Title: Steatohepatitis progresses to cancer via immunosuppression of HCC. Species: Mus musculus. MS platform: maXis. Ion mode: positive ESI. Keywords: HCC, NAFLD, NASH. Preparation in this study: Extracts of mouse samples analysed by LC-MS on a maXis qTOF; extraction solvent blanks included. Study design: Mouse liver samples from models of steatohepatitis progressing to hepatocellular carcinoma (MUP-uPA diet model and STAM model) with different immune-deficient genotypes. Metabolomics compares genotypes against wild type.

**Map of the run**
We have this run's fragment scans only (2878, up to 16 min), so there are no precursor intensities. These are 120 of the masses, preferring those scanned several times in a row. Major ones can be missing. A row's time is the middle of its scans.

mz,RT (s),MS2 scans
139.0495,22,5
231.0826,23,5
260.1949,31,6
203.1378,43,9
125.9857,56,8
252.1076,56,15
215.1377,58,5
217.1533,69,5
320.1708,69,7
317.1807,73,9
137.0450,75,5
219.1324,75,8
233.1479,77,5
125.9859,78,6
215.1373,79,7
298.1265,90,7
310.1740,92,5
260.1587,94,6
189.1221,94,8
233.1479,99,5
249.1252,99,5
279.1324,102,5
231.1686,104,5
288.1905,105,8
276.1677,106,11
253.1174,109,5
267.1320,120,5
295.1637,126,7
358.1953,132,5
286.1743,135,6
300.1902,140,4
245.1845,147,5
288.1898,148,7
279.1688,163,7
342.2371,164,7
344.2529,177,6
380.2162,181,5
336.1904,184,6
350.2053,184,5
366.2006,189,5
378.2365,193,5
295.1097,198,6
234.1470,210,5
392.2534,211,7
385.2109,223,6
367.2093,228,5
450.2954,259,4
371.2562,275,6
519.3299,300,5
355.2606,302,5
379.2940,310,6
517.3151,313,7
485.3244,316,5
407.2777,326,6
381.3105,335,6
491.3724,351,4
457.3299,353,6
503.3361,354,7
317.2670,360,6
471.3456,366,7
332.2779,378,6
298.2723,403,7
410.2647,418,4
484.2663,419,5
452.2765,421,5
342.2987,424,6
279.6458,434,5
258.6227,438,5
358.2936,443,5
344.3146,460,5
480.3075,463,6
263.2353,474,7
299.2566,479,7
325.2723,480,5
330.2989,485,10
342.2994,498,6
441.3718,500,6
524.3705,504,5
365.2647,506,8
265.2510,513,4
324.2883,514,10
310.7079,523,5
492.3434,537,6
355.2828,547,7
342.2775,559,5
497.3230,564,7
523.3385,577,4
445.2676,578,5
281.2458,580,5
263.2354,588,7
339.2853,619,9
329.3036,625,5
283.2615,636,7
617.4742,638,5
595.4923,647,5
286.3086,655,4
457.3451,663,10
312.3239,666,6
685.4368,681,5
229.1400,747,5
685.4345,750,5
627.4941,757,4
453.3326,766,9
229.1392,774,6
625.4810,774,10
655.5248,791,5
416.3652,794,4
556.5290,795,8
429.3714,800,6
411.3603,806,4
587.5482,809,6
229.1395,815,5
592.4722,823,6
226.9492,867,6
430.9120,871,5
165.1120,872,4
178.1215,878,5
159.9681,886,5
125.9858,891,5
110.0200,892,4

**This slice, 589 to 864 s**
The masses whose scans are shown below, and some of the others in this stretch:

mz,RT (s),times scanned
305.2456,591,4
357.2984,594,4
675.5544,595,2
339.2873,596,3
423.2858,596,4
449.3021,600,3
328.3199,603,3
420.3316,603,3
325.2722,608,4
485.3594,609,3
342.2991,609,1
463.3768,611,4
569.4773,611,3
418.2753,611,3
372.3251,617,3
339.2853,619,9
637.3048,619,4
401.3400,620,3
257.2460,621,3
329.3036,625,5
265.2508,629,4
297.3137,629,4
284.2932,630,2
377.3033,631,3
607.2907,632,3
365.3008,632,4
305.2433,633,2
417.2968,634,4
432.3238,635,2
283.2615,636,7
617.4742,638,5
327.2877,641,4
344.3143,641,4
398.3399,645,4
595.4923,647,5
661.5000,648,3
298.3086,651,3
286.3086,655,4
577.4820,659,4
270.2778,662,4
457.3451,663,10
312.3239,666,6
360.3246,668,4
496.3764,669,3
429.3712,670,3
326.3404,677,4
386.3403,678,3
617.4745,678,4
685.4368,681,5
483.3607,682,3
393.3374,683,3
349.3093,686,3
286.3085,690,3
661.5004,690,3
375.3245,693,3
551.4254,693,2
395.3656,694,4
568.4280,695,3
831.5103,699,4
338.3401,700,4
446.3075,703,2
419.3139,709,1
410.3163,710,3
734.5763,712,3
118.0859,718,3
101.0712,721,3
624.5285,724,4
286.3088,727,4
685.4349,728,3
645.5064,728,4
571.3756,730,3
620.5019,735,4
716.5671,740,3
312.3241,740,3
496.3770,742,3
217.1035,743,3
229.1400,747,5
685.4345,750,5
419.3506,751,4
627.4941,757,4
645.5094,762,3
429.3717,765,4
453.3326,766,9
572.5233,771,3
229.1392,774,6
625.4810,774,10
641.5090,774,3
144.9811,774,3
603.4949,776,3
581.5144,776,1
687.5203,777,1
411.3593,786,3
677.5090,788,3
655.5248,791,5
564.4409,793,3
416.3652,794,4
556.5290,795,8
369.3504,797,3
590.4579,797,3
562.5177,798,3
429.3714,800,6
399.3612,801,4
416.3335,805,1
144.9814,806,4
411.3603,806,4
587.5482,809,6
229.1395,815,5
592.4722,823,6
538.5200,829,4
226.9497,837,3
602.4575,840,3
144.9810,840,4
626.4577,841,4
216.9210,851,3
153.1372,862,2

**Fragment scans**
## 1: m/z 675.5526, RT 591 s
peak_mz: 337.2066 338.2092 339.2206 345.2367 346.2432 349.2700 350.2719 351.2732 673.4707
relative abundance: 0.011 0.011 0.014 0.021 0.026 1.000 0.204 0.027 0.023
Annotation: Tentative composition C40H76NaO6+. Another ion of the same compound would help confirm this.

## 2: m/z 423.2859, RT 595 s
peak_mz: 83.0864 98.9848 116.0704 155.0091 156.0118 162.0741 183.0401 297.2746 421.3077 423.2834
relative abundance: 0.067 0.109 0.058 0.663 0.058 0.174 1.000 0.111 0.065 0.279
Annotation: Tentative composition C21H44O6P+. A better scan would help confirm this.
Peak assignments:
- m/z 83.0864 C6H11+
- m/z 98.9848 H4O4P+
- m/z 155.0091 C3H8O5P+
- m/z 183.0401 C5H12O5P+
- m/z 297.2746 C19H37O2+
- m/z 423.2834 C21H44O6P+ (precursor)

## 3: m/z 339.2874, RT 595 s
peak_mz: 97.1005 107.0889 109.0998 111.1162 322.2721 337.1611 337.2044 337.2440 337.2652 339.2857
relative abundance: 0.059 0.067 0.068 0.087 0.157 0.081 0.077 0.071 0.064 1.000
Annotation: Tentative composition C21H39O3+.

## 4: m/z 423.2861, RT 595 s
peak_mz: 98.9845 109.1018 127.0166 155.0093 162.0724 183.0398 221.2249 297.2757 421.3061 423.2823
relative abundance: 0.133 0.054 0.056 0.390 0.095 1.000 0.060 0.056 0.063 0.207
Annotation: Tentative composition C21H44O6P+. A better scan would help confirm this.
Peak assignments:
- m/z 98.9845 H4O4P+
- m/z 109.1018 C8H13+
- m/z 155.0093 C3H8O5P+
- m/z 183.0398 C5H12O5P+
- m/z 221.2249 C16H29+
- m/z 297.2757 C19H37O2+
- m/z 423.2823 C21H44O6P+ (precursor)

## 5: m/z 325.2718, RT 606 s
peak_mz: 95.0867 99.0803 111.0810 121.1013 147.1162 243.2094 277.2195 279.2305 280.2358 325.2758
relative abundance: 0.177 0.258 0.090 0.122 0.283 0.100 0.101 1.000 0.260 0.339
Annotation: Composition C20H37O3+; not identified further. Likely class: Fatty Acyls.
Peak assignments:
- m/z 99.0803 C6H11O+
- m/z 111.0810 C7H11O+
- m/z 121.1013 C9H13+
- m/z 147.1162 C11H15+
- m/z 243.2094 C18H27+
- m/z 279.2305 C18H31O2+ loss of C2H6O
- m/z 325.2758 C20H37O3+ (precursor)

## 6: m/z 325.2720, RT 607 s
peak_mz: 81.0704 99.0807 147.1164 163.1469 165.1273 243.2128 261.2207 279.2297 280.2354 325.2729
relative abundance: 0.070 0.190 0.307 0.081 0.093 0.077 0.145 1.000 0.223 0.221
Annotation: Composition C20H37O3+; not identified further.
Peak assignments:
- m/z 81.0704 C6H9+
- m/z 99.0807 C6H11O+
- m/z 147.1164 C11H15+
- m/z 163.1469 C12H19+
- m/z 165.1273 C11H17O+
- m/z 261.2207 C18H29O+
- m/z 279.2297 C18H31O2+ loss of C2H6O
- m/z 325.2729 C20H37O3+ (precursor)

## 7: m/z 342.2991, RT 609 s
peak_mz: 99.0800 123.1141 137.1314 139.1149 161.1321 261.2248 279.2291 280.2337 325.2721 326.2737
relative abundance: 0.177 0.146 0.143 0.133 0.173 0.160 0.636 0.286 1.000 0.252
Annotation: Composition C20H40NO3+; not identified further.
Peak assignments:
- m/z 99.0800 C6H11O+
- m/z 137.1314 C10H17+
- m/z 161.1321 C12H17+
- m/z 279.2291 C18H31O2+
- m/z 325.2721 C20H37O3+ loss of NH3

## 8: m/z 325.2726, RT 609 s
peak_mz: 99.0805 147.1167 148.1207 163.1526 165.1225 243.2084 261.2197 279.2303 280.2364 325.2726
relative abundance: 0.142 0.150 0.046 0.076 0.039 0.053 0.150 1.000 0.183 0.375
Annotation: Composition C20H37O3+; not identified further.
Peak assignments:
- m/z 99.0805 C6H11O+
- m/z 147.1167 C11H15+
- m/z 243.2084 C18H27+
- m/z 261.2197 C18H29O+
- m/z 279.2303 C18H31O2+ loss of C2H6O
- m/z 325.2726 C20H37O3+ (precursor)

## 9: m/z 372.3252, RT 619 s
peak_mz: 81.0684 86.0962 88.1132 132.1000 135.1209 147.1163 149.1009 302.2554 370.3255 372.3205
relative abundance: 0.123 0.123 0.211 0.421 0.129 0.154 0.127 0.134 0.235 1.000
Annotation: Composition C25H42NO+; not identified further. A better scan would help confirm this.

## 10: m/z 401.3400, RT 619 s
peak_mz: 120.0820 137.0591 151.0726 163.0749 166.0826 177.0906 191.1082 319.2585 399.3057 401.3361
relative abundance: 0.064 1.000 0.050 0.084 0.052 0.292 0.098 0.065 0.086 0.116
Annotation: Ion C27H45O2+, likely [M+H]+ of C27H44O2; structure open.
Peak assignments:
- m/z 137.0591 C8H9O2+
- m/z 163.0749 C10H11O2+
- m/z 177.0906 C11H13O2+
- m/z 401.3361 C27H45O2+ (precursor)

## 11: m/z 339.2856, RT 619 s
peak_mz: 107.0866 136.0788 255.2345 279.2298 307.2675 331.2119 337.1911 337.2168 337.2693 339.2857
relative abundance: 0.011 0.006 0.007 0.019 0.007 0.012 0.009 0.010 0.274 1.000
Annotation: Tentative composition C21H39O3+. A better scan would help confirm this.

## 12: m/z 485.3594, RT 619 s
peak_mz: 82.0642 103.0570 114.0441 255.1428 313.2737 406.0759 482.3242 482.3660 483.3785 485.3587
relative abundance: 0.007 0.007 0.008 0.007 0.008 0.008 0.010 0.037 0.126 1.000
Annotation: Composition C29H50NaO4+; not identified further. Another ion of the same compound would help confirm this.

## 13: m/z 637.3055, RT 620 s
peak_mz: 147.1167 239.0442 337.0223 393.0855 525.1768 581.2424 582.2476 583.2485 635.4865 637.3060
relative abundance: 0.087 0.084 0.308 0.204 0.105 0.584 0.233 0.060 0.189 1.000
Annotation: Losses from the precursor: C4H8 to 581.2424. Fragments with one fitting formula: 147.1167 C11H15+.

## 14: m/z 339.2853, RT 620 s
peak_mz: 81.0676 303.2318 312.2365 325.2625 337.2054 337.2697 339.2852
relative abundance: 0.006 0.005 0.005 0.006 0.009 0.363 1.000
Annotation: Tentative composition C21H39O3+. A better scan would help confirm this.

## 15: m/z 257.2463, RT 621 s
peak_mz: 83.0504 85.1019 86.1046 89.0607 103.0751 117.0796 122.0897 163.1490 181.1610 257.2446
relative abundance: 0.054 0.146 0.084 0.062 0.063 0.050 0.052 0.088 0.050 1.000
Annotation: Ion C16H33O2+, likely [M+H]+ of C16H32O2; structure open.

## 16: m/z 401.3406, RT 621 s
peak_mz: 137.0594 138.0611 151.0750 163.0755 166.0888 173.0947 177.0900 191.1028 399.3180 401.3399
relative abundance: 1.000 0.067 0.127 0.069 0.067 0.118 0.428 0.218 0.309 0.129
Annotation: Composition C27H45O2+; not identified further. A better scan would help confirm this.
Peak assignments:
- m/z 137.0594 C8H9O2+
- m/z 151.0750 C9H11O2+
- m/z 163.0755 C10H11O2+
- m/z 173.0947 C12H13O+
- m/z 177.0900 C11H13O2+
- m/z 401.3399 C27H45O2+ (precursor)
Chance of each structure for C27H44O2 [M+H]+:
- CC(=CCCC(C)CCCC1(C)CCc2cc(O)cc(C)c2O1)CCCC(C)C, p=0.06
- CC(C)=CCCC(C)CCCC(C)CCCC1(C)CCc2cc(O)cc(C)c2O1, p=0.06
- CC(=CCCC1(C)CCc2cc(O)cc(C)c2O1)CCCC(C)CCCC(C)C, p=0.03
- not listed, p=0.85

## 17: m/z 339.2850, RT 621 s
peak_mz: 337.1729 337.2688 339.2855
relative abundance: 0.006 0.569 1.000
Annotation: Tentative composition C21H39O3+. A better scan would help confirm this.

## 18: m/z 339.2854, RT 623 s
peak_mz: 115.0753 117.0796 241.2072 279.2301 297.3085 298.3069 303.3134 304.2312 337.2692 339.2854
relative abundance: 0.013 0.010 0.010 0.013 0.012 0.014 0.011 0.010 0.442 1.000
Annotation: Tentative composition C21H39O3+. A better scan would help confirm this.

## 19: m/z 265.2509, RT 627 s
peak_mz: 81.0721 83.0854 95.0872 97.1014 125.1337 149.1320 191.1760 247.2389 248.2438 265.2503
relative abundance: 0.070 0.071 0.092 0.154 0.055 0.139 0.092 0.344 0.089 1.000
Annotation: Tentatively the lipid FA 18:1 (C18H34O2, [M+H-H2O]+).
Peak assignments:
- m/z 83.0854 C6H11+
- m/z 97.1014 C7H13+
- m/z 149.1320 C11H17+
- m/z 247.2389 C18H31+ loss of H2O
- m/z 265.2503 C18H33O+ (precursor)

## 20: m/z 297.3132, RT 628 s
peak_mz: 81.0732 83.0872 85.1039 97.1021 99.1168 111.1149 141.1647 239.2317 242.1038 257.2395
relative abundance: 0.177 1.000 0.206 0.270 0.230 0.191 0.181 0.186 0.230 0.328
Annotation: Tentative composition C20H41O+. Much of the strong signal is not assigned to this ion.

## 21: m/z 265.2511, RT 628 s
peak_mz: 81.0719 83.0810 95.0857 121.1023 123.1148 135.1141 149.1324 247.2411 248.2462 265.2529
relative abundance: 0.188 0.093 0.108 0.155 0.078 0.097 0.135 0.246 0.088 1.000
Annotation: Composition C18H33O+; not identified further.

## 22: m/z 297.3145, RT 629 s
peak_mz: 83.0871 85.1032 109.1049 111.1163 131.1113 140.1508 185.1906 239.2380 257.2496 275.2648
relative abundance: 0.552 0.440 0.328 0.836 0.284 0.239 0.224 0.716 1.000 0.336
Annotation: Tentative composition C20H41O+. Much of the strong signal is not assigned to this ion.

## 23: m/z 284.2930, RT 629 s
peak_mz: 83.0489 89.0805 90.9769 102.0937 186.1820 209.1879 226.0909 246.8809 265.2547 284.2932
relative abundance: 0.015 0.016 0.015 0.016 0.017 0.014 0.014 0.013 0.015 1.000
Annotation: Tentative composition C18H38NO+. A better scan would help confirm this.

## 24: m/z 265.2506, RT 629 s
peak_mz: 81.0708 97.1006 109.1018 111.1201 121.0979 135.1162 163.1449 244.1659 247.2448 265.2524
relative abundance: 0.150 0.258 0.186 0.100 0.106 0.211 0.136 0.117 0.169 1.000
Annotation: Ion C18H33O+, likely [M+H]+ of C18H32O; structure open.

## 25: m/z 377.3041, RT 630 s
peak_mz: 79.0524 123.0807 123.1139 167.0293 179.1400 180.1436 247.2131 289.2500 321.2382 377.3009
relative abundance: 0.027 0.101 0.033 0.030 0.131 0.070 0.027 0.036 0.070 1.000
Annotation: Tentative composition C24H41O3+.

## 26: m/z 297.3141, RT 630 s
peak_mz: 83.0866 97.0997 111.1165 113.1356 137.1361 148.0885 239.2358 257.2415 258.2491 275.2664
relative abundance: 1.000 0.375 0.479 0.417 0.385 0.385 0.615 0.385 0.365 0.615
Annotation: Ion C20H41O+, likely [M+H]+ of C20H40O; structure open. Much of the strong signal is not assigned to this ion.

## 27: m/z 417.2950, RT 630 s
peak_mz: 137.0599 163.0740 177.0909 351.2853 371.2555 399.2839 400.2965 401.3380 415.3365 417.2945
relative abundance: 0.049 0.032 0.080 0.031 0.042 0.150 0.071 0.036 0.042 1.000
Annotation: Tentative composition C26H41O4+. A better scan would help confirm this.
Peak assignments:
- m/z 137.0599 C8H9O2+
- m/z 163.0740 C10H11O2+
- m/z 177.0909 C11H13O2+
- m/z 351.2853 C22H39O3+ loss of C4H2O
- m/z 371.2555 C24H35O3+ loss of C2H6O
- m/z 399.2839 C26H39O3+ loss of H2O
- m/z 417.2945 C26H41O4+ (precursor)

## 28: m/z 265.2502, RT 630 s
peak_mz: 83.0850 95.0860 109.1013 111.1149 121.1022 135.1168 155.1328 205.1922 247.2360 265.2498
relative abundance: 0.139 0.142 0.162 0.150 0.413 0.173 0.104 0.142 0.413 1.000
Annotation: Composition C18H33O+; not identified further.

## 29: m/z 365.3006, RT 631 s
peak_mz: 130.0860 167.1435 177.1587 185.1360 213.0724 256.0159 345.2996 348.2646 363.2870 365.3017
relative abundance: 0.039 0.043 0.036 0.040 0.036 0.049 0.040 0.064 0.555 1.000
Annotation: Tentative composition C21H42NaO3+. Another ion of the same compound would help confirm this.

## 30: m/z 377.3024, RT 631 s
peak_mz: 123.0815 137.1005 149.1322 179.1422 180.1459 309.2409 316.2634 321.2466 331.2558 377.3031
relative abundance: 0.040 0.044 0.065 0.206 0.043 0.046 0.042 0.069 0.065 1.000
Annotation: Tentative composition C24H41O3+.

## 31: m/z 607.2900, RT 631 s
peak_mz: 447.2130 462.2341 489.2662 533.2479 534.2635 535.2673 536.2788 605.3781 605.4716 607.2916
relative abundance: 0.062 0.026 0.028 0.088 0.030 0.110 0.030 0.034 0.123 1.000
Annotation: Ion C36H39N4O5+, likely [M+H]+ of C36H38N4O5; structure open. A better scan would help confirm this.
Peak assignments:
- m/z 462.2341 C27H32N3O4+
- m/z 489.2662 C32H33N4O+
- m/z 533.2479 C33H33N4O3+ loss of C3H6O2
- m/z 534.2635 C35H36NO4+ loss of CH3N3O
- m/z 535.2673 C33H35N4O3+ loss of C3H4O2
- m/z 536.2788 C35H38NO4+ loss of CHN3O
- m/z 607.2916 C36H39N4O5+ (precursor)

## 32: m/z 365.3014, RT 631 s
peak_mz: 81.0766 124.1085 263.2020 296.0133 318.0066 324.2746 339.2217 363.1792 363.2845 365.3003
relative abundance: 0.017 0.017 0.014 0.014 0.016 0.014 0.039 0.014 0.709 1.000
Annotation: Tentative composition C21H42NaO3+. Another ion of the same compound would help confirm this.

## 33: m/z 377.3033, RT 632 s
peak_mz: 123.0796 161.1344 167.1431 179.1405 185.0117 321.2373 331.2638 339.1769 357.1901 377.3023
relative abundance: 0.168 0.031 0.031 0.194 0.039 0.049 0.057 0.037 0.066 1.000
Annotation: Tentative composition C24H41O3+.
Peak assignments:
- m/z 123.0796 C8H11O+
- m/z 167.1431 C11H19O+
- m/z 179.1405 C12H19O+
- m/z 331.2638 C22H35O2+ loss of C2H6O
- m/z 377.3023 C24H41O3+ (precursor)

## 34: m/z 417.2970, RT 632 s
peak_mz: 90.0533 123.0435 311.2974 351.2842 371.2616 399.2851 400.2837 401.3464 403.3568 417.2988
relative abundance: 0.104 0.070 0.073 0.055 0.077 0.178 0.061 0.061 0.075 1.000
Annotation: Tentative composition C26H41O4+. A better scan would help confirm this.

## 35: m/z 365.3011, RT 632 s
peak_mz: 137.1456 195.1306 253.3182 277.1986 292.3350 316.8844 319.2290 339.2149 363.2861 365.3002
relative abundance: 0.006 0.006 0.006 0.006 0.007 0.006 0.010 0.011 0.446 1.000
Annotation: Tentative composition C21H42NaO3+. Another ion of the same compound would help confirm this.

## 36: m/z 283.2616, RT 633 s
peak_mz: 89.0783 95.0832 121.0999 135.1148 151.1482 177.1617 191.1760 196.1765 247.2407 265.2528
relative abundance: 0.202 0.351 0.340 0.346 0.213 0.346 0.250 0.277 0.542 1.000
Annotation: Composition C18H35O2+; not identified further.

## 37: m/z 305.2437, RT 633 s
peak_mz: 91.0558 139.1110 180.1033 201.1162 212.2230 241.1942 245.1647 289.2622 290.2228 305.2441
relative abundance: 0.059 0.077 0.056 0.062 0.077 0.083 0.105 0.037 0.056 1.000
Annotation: Tentative composition C20H33O2+. A better scan would help confirm this.

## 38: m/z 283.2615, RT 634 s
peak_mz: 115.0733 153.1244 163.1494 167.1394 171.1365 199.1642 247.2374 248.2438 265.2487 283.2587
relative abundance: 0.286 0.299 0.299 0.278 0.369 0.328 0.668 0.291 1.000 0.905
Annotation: Not annotated.

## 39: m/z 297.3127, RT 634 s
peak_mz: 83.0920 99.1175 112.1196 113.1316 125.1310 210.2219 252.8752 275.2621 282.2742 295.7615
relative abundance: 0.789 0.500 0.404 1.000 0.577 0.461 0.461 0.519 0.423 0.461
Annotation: Tentative composition C20H41O+. A better scan would help confirm this. Much of the strong signal is not assigned to this ion.

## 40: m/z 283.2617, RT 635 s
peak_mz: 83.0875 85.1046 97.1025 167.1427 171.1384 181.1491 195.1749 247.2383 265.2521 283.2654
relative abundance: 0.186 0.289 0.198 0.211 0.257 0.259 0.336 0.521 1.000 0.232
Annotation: Composition C18H35O2+; not identified further.

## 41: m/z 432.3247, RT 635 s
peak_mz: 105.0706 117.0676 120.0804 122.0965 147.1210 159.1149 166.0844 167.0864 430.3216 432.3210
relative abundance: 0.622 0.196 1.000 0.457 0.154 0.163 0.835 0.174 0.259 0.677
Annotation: Tentative composition C30H42NO+.
Peak assignments:
- m/z 105.0706 C8H9+
- m/z 120.0804 C8H10N+
- m/z 122.0965 C8H12N+
- m/z 159.1149 C12H15+
- m/z 432.3210 C30H42NO+ (precursor)

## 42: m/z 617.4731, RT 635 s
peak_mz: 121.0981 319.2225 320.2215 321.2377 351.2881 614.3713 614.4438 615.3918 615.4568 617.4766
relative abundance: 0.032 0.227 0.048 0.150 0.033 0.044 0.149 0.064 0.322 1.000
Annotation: Tentative composition C36H66NaO6+. A better scan would help confirm this.

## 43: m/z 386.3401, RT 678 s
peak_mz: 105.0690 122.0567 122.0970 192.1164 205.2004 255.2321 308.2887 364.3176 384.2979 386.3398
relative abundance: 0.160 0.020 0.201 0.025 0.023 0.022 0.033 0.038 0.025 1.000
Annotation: Ion C26H44NO+, likely [M+H]+ of C26H43NO; structure open.
Peak assignments:
- m/z 105.0690 C8H9+
- m/z 122.0970 C8H12N+
- m/z 386.3398 C26H44NO+ (precursor)

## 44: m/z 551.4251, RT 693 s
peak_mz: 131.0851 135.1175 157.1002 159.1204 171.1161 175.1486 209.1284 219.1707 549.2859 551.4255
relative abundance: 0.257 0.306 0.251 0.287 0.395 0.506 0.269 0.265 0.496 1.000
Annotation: Tentative composition C40H55O+.

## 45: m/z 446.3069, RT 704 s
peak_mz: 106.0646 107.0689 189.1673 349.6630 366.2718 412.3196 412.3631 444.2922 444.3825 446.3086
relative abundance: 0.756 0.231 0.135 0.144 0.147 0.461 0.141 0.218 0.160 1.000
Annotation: Losses from the precursor: H2S to 412.3196. Fragments with one fitting formula: 106.0646 C7H8N+.

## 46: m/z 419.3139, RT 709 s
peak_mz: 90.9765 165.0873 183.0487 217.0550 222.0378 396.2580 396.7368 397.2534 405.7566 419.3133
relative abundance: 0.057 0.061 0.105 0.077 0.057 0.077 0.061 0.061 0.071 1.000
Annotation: No confident match or formula.

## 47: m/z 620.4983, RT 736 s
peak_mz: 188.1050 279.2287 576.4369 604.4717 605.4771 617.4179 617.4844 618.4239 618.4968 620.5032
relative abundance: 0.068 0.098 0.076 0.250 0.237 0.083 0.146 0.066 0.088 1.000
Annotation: No annotation.

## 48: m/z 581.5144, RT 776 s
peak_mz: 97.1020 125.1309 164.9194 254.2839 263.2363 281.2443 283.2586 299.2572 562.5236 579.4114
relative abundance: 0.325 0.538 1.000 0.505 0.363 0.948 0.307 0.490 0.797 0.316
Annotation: Fragments with one fitting formula: 125.1309 C9H17+, 97.1020 C7H13+.

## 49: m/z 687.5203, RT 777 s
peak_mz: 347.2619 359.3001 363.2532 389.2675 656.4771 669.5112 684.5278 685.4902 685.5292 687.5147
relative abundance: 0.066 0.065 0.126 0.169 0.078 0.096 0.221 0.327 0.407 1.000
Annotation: Losses from the precursor: H2O to 669.5112, CH5N to 656.4771.

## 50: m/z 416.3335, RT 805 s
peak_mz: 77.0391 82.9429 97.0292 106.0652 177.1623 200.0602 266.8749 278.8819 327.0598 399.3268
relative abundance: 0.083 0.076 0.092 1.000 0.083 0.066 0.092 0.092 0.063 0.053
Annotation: Fragments with one fitting formula: 106.0652 C7H8N+, 97.0292 C5H5O2+, 77.0391 C6H5+. Tentative formulas, best first: C23H46NO5+ 0.28.

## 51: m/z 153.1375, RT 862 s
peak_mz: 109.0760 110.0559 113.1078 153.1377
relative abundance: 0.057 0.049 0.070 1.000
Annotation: Composition C9H17N2+; not identified further.
Peak assignments:
- m/z 109.0760 C6H9N2+ loss of C3H8
- m/z 113.1078 C6H13N2+ loss of C3H4
- m/z 153.1377 C9H17N2+ (precursor)

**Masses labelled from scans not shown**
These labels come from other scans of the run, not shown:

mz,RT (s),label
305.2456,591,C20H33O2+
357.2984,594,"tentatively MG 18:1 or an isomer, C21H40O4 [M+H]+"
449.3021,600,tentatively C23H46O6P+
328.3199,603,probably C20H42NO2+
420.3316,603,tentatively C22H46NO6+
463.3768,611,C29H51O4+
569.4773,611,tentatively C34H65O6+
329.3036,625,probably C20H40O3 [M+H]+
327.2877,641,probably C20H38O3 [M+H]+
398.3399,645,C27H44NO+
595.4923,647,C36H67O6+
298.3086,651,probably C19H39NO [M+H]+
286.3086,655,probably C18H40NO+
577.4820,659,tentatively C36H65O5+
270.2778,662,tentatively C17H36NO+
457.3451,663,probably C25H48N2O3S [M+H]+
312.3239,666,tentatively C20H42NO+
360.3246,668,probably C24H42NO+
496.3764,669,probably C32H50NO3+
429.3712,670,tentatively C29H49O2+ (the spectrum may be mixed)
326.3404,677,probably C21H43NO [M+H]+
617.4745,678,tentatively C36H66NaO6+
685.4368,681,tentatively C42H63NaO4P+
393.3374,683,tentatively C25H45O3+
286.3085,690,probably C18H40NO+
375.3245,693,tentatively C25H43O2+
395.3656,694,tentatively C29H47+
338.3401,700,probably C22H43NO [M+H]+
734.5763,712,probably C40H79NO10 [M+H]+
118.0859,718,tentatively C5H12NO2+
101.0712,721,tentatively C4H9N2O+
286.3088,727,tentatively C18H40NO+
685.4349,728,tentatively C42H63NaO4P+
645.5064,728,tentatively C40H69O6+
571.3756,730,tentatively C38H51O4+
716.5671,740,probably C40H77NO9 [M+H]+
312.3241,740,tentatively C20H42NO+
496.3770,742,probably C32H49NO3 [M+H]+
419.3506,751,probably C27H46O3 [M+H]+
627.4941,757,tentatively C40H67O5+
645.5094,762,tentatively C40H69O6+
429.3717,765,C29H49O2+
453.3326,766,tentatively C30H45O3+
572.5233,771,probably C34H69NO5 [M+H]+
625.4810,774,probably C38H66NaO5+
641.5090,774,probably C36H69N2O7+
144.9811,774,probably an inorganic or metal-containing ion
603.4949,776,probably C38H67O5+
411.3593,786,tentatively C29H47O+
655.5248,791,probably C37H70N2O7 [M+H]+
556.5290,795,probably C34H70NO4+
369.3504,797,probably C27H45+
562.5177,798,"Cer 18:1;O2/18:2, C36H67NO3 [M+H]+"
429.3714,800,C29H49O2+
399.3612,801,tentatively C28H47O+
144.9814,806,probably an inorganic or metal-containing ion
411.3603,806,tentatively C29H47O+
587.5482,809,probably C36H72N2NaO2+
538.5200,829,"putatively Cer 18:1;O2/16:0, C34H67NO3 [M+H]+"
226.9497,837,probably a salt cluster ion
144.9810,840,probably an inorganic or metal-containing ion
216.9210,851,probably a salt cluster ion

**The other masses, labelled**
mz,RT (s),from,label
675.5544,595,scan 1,tentatively C40H76NaO6+
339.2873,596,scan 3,tentatively C21H39O3+
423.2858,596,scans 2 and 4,tentatively C21H44O6P+
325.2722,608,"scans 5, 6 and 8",C20H37O3+
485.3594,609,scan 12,probably C29H50NaO4+
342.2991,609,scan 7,C20H40NO3+
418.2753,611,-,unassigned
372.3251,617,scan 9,probably C25H42NO+
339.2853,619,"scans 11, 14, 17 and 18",tentatively C21H39O3+
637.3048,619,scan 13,unassigned
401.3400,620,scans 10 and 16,probably C27H44O2 [M+H]+
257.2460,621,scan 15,probably C16H32O2 [M+H]+
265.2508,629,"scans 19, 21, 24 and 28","tentatively FA 18:1, C18H34O2 [M+H-H2O]+"
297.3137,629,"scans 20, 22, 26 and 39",probably C20H40O [M+H]+ (the spectrum may be mixed)
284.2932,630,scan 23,tentatively C18H38NO+
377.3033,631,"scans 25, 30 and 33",tentatively C24H41O3+
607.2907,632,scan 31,probably C36H38N4O5 [M+H]+
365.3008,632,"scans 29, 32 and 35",tentatively C21H42NaO3+
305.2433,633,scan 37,tentatively C20H33O2+
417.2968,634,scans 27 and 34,tentatively C26H41O4+
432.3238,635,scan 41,tentatively C30H42NO+
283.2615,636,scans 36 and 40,probably C18H35O2+
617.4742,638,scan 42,tentatively C36H66NaO6+
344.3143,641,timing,probably [M+NH4]+ of the molecule that gives 327.2877 (C20H38O3)
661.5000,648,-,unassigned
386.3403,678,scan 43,probably C26H43NO [M+H]+
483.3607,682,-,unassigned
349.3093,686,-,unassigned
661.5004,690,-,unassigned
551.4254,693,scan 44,tentatively C40H55O+
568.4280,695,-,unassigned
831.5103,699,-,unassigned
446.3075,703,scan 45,unassigned
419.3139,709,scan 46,unassigned
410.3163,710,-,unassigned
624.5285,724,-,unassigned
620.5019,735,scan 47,unassigned
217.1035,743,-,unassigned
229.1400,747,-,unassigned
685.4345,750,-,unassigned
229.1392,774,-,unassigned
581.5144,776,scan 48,unassigned
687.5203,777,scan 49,unassigned
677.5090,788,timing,probably [M+Na]+ of the molecule that gives 655.5248 (C37H70N2O7)
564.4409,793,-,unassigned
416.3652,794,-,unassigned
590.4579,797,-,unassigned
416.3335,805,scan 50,unassigned
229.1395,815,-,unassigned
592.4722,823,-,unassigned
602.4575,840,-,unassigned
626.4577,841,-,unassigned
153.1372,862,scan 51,C9H17N2+

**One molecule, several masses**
- At 641 s, 2 masses probably come from one molecule, C20H38O3: 327.2877 [M+H]+ and 344.3143 [M+NH4]+.
- At 791 s, 2 masses probably come from one molecule, C37H70N2O7: 655.5248 [M+H]+ and 677.5090 [M+Na]+.